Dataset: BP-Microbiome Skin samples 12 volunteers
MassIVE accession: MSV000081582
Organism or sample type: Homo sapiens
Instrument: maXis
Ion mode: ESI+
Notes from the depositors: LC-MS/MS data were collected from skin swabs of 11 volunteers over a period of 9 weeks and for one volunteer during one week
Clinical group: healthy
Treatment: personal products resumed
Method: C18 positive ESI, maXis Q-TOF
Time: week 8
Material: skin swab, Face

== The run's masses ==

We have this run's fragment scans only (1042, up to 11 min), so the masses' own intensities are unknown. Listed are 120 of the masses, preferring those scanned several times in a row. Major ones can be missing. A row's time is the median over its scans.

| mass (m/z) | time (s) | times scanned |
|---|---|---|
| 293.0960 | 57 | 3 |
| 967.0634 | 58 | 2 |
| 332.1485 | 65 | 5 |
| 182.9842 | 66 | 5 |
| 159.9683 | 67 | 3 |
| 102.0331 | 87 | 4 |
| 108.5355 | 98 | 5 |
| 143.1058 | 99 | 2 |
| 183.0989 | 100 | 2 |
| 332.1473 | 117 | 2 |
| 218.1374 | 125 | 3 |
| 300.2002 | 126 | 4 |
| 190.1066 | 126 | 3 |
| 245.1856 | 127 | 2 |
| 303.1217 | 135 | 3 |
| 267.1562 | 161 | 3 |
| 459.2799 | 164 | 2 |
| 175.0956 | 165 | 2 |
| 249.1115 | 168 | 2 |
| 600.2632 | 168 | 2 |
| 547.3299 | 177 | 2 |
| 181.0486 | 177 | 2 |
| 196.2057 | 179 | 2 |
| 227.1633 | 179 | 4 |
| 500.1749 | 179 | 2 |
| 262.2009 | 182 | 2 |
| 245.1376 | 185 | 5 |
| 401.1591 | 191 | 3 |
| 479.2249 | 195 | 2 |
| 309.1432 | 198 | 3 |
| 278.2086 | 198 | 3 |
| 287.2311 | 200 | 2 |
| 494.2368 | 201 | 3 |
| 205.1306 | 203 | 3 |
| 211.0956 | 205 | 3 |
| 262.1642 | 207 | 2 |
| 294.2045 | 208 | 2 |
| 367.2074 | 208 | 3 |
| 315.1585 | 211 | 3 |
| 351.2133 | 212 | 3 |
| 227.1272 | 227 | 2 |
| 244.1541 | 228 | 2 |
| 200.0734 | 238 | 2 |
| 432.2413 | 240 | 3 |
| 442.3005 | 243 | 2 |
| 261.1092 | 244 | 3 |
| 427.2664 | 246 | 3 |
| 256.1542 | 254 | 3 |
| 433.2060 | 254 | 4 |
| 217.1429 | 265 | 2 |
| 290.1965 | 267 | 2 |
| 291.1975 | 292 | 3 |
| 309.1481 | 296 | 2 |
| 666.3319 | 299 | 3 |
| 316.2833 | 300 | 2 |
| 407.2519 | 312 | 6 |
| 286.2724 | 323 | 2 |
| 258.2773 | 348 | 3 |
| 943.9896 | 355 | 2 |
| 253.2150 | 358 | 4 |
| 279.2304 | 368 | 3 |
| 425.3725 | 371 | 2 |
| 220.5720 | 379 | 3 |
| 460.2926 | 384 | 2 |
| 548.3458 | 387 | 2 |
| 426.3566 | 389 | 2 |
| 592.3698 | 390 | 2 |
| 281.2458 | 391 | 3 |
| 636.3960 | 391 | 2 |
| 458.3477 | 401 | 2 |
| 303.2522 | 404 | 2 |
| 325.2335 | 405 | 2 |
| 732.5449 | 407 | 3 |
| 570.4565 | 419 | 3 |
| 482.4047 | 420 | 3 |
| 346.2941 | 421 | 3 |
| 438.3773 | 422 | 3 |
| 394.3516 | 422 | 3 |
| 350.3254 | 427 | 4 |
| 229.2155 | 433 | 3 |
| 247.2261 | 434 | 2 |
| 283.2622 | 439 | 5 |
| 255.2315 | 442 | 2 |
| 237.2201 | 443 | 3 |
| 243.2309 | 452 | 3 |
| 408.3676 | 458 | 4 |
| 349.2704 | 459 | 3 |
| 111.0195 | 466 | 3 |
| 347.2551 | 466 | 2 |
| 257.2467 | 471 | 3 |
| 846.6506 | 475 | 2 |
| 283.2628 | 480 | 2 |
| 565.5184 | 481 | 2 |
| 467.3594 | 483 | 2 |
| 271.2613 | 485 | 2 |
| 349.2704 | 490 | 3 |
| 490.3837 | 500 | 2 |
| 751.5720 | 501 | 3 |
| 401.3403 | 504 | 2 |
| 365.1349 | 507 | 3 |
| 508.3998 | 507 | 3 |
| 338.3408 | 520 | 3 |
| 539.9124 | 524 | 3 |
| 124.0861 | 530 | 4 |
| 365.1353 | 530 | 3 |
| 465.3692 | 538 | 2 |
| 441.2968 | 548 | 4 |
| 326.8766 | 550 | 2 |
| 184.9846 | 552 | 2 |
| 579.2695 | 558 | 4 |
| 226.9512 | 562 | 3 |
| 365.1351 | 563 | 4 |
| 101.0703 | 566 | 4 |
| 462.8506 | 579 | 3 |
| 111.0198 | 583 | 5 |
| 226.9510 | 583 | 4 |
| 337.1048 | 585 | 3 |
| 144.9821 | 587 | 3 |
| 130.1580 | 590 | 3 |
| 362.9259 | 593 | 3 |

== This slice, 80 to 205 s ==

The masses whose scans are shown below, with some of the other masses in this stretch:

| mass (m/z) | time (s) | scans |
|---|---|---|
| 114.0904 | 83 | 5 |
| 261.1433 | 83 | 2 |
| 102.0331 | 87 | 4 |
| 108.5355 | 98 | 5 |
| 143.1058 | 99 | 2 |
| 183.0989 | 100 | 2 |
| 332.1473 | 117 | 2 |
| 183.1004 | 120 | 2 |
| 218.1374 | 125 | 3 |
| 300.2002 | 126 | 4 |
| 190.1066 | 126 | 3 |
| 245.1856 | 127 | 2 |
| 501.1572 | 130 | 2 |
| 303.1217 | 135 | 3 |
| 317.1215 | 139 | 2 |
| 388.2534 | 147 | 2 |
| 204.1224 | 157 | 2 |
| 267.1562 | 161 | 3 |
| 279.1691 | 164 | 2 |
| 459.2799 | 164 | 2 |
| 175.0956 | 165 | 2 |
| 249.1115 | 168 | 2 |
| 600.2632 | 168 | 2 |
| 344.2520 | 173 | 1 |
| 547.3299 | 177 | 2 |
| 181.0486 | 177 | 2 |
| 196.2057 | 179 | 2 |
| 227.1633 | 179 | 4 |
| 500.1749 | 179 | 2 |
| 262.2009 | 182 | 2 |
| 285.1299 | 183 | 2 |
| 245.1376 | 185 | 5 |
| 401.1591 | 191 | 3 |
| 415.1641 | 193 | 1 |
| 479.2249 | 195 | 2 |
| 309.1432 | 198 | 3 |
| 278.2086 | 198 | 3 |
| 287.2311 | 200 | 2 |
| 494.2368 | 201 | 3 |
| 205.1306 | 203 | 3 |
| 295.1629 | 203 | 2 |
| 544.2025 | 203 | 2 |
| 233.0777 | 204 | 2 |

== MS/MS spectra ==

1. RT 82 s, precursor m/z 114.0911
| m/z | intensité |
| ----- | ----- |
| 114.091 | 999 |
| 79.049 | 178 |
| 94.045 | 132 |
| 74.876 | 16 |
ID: Best ion formula, uncertain: C6H12NO+.

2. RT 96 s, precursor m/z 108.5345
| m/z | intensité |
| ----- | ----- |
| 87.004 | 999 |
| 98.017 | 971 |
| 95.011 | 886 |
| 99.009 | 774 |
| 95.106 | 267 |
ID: Reads as inorganic or metal-containing ion. A better scan would help confirm this. (p = 0.68)

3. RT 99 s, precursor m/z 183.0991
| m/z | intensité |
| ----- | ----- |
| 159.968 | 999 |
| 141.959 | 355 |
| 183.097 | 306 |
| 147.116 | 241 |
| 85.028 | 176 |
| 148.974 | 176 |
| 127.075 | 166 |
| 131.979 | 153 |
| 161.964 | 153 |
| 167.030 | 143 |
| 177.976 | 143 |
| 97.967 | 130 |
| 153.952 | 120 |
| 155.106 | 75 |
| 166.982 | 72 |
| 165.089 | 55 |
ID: Reads as inorganic or metal-containing ion. A better scan would help confirm this. (p = 0.78)

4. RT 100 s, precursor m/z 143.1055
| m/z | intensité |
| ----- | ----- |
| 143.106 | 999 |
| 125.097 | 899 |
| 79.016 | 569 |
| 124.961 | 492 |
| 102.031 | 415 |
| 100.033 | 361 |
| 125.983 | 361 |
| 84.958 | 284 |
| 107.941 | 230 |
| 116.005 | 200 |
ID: Composition C8H15O2+; not identified further. A better scan would help confirm this. Some main peaks are unassigned, so the spectrum may be mixed.

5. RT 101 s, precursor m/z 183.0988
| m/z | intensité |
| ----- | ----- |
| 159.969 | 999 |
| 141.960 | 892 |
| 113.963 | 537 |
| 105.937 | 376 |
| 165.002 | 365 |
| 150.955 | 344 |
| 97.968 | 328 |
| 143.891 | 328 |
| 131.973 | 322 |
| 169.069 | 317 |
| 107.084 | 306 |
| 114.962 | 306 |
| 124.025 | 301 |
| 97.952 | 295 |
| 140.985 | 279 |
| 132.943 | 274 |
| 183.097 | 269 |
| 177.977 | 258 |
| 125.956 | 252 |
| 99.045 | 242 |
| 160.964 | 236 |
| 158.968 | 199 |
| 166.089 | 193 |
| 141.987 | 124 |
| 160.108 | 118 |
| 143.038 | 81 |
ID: Reads as inorganic or metal-containing ion. A better scan would help confirm this. (p = 0.78)

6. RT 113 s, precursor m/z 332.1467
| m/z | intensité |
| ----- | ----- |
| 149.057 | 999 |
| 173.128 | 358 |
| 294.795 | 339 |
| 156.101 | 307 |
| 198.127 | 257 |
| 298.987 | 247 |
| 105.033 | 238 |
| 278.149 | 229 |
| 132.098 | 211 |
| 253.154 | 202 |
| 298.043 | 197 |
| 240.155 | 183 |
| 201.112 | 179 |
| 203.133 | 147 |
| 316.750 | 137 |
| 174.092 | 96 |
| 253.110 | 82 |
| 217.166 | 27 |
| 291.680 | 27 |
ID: Best ion formula, uncertain: C18H22NO5+. A better scan would help confirm this. Some main peaks are unassigned, so the spectrum may be mixed.

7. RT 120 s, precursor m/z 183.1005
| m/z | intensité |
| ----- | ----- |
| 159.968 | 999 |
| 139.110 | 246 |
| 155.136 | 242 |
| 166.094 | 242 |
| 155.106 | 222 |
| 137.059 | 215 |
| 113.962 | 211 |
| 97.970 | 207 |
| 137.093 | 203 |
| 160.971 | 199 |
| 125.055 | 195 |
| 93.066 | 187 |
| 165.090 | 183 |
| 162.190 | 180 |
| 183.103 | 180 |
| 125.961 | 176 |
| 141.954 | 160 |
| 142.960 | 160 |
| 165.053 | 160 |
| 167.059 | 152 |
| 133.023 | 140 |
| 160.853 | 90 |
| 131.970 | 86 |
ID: Composition C10H15O3+; not identified further. A better scan would help confirm this. Some main peaks are unassigned, so the spectrum may be mixed.

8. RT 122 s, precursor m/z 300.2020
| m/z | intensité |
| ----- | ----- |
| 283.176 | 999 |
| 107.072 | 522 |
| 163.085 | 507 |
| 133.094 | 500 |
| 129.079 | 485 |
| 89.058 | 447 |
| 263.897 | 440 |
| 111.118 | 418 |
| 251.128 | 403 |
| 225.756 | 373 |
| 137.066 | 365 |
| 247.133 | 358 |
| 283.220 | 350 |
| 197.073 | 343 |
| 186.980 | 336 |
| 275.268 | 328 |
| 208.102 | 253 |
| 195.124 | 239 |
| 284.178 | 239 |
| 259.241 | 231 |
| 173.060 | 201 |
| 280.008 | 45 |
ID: Composition C12H30NO7+; not identified further. A better scan would help confirm this.

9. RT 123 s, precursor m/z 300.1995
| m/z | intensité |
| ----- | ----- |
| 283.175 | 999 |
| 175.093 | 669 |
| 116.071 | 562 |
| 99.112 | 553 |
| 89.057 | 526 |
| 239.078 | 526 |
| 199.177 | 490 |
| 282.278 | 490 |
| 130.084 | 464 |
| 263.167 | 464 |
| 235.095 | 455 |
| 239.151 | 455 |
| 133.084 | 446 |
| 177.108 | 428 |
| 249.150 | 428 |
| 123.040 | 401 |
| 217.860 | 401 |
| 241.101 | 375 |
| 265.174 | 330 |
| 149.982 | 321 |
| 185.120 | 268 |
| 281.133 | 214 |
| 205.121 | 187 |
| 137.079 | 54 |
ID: Composition C12H30NO7+; not identified further. A better scan would help confirm this. Some main peaks are unassigned, so the spectrum may be mixed.

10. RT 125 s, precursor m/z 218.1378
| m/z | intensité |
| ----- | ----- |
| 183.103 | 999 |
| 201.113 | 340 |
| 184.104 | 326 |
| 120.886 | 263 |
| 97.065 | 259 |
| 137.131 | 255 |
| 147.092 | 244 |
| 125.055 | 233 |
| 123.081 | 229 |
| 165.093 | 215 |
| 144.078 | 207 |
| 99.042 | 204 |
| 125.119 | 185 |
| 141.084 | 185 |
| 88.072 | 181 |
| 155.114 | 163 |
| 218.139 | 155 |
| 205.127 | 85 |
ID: Best ion formula, uncertain: C10H20NO4+.

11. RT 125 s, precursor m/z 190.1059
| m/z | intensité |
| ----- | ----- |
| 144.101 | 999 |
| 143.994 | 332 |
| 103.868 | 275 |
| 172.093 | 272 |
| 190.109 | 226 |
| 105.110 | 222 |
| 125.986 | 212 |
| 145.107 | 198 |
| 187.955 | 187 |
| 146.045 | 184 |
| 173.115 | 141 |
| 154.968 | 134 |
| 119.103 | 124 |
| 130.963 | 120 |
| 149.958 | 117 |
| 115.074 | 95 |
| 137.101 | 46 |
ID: Composition C8H16NO4+; not identified further. A better scan would help confirm this. Some main peaks are unassigned, so the spectrum may be mixed.

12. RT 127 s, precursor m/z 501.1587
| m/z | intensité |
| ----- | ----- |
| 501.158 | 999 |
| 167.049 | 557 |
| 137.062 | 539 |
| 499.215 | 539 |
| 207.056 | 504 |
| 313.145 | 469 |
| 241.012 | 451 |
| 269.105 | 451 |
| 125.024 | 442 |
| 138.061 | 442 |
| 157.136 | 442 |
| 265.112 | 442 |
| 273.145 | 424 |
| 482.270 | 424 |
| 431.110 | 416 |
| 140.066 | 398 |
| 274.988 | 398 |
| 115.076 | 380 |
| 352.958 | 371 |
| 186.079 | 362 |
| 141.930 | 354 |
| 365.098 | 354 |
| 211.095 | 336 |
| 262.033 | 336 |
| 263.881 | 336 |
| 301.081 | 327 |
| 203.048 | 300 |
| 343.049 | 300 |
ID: Best ion formula, uncertain: C20H30NaO13+. This ion alone may not settle the call. Some main peaks are unassigned, so the spectrum may be mixed.

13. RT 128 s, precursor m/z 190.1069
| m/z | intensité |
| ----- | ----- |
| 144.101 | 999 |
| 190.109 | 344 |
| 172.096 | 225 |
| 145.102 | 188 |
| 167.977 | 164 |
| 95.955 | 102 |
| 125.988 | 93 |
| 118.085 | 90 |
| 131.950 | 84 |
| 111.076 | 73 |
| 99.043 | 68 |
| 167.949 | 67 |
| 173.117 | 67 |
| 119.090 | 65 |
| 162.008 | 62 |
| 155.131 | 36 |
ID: Composition C8H16NO4+; not identified further. (p = 0.98). Likely class: Carboxylic acids and derivatives. A better scan would help confirm this.
Annotated peaks:
- 190.109 C8H16NO4+ (precursor)
- 172.096 C8H14NO3+ (loss of H2O)
- 144.101 C7H14NO2+ (loss of CH2O2)
- 118.085 C5H12NO2+ (loss of C3H4O2)
- 99.043 C5H7O2+ (loss of C3H9NO2)

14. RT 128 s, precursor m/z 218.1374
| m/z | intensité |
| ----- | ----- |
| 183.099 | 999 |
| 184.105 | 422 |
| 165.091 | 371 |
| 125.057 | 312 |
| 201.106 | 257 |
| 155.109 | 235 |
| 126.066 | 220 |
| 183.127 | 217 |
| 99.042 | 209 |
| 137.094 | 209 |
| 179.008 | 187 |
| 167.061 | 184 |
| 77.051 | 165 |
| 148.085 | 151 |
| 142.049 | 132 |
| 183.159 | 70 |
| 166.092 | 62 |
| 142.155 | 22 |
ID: Composition C10H20NO4+; not identified further. A better scan would help confirm this. Some main peaks are unassigned, so the spectrum may be mixed.

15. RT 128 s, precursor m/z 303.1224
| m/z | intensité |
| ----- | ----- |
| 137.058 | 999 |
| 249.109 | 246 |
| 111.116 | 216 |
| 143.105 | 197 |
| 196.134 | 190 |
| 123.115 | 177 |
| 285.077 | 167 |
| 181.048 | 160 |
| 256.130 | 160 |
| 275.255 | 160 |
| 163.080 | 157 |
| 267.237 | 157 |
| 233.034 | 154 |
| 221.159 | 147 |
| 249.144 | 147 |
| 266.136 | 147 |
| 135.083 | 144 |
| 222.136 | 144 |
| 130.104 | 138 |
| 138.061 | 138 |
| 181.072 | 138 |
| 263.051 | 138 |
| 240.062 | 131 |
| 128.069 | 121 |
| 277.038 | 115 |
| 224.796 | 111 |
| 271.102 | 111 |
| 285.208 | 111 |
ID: Best ion formula, uncertain: C17H19O5+. Some main peaks are unassigned, so the spectrum may be mixed.

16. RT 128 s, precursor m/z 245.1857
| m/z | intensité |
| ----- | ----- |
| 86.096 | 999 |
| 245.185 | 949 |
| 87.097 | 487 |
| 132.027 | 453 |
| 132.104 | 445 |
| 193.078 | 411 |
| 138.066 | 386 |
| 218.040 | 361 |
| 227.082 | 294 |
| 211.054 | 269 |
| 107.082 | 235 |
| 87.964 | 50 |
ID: Ion C12H25N2O3+, likely [M+H]+ of C12H24N2O3; structure open.

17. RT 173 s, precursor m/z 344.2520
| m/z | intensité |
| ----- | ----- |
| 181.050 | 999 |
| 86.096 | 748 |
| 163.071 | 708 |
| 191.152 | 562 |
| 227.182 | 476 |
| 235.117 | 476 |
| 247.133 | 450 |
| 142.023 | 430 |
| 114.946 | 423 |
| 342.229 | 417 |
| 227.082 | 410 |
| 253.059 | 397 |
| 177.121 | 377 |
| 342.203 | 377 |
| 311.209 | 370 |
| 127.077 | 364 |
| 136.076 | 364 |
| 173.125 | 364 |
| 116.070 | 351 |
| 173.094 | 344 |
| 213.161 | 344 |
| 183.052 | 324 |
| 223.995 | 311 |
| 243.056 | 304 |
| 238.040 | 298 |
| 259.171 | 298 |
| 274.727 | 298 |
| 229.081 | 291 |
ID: By mass alone: 116.070 C5H10NO2+, 86.096 C5H12N+. Commonly read as 86.096 (leucine or isoleucine immonium), though other structures fit.

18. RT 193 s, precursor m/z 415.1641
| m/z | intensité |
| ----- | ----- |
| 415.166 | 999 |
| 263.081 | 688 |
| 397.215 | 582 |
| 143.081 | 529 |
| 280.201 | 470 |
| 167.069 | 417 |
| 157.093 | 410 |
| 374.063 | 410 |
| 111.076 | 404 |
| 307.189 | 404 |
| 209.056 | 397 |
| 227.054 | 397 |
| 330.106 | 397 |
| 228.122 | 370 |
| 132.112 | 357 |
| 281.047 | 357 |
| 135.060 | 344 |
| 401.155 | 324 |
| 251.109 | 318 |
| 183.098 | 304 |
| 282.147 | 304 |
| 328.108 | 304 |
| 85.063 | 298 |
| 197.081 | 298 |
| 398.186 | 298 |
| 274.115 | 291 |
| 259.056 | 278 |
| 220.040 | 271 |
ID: By mass alone: 132.112 C5H14N3O+.

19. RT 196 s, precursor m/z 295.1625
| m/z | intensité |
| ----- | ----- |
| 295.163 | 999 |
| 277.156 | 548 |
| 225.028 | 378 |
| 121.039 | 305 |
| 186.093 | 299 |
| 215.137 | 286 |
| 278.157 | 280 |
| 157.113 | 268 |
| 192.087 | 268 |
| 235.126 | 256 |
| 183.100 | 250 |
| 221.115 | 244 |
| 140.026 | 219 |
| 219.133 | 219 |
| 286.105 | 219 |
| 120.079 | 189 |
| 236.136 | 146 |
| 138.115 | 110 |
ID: Best ion formula, uncertain: C15H23N2O4+. This spectrum alone may not be enough to confirm it. (p = 0.53).
Annotated peaks:
- 295.163 C15H23N2O4+ (precursor)
- 277.156 C15H21N2O3+ (loss of H2O)
- 219.133 C9H19N2O4+ (loss of C6H4)
- 215.137 C10H19N2O3+ (loss of C5H4O)
- 186.093 C12H12NO+
- 183.100 C10H15O3+ (loss of C5H8N2O)
- 121.039 C6H5N2O+ (loss of C9H18O3)

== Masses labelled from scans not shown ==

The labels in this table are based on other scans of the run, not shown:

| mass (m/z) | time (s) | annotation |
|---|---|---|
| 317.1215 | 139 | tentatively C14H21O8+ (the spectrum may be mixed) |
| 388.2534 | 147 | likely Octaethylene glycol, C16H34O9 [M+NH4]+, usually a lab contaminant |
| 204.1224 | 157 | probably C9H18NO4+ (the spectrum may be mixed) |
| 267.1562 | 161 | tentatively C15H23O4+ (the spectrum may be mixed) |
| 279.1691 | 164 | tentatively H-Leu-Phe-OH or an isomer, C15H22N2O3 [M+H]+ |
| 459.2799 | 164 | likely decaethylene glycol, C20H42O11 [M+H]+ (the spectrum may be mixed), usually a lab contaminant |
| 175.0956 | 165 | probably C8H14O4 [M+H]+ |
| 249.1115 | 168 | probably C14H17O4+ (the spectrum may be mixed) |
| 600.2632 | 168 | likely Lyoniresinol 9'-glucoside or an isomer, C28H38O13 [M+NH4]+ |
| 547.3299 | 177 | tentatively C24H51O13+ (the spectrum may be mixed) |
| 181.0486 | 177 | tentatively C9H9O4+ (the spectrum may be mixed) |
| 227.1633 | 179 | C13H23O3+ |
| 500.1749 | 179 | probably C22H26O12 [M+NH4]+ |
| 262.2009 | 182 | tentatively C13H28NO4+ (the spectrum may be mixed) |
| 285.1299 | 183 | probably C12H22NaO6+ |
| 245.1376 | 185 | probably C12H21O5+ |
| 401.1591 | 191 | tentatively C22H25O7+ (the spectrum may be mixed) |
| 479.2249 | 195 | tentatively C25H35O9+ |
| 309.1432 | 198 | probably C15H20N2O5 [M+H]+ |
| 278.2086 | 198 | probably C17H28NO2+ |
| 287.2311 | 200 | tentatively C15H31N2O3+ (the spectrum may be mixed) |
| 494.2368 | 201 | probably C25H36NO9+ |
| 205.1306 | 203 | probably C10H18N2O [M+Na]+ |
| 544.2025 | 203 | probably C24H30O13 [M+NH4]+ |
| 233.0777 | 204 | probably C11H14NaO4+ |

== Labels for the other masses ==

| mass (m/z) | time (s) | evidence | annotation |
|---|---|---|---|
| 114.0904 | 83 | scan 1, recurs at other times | tentatively C6H12NO+ (perhaps background, or a peak's tail) |
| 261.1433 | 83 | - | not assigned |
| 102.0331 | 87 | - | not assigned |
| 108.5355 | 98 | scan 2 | probably an inorganic or metal-containing ion |
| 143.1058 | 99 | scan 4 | probably C8H15O2+ (the spectrum may be mixed) |
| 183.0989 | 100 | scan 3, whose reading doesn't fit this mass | not assigned |
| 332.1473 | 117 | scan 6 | tentatively C18H22NO5+ (the spectrum may be mixed) |
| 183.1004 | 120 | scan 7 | probably C10H15O3+ (the spectrum may be mixed) |
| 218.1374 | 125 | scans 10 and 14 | tentatively C10H20NO4+ |
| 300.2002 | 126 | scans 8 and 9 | probably C12H30NO7+ |
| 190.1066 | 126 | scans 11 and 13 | probably C8H16NO4+ (the spectrum may be mixed) |
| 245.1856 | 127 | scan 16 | probably C12H24N2O3 [M+H]+ |
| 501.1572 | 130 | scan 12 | tentatively C20H30NaO13+ (the spectrum may be mixed) |
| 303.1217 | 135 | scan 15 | tentatively C17H19O5+ (the spectrum may be mixed) |
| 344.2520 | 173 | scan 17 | not assigned |
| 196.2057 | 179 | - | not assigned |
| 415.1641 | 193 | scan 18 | not assigned |
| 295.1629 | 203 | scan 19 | tentatively C15H23N2O4+ |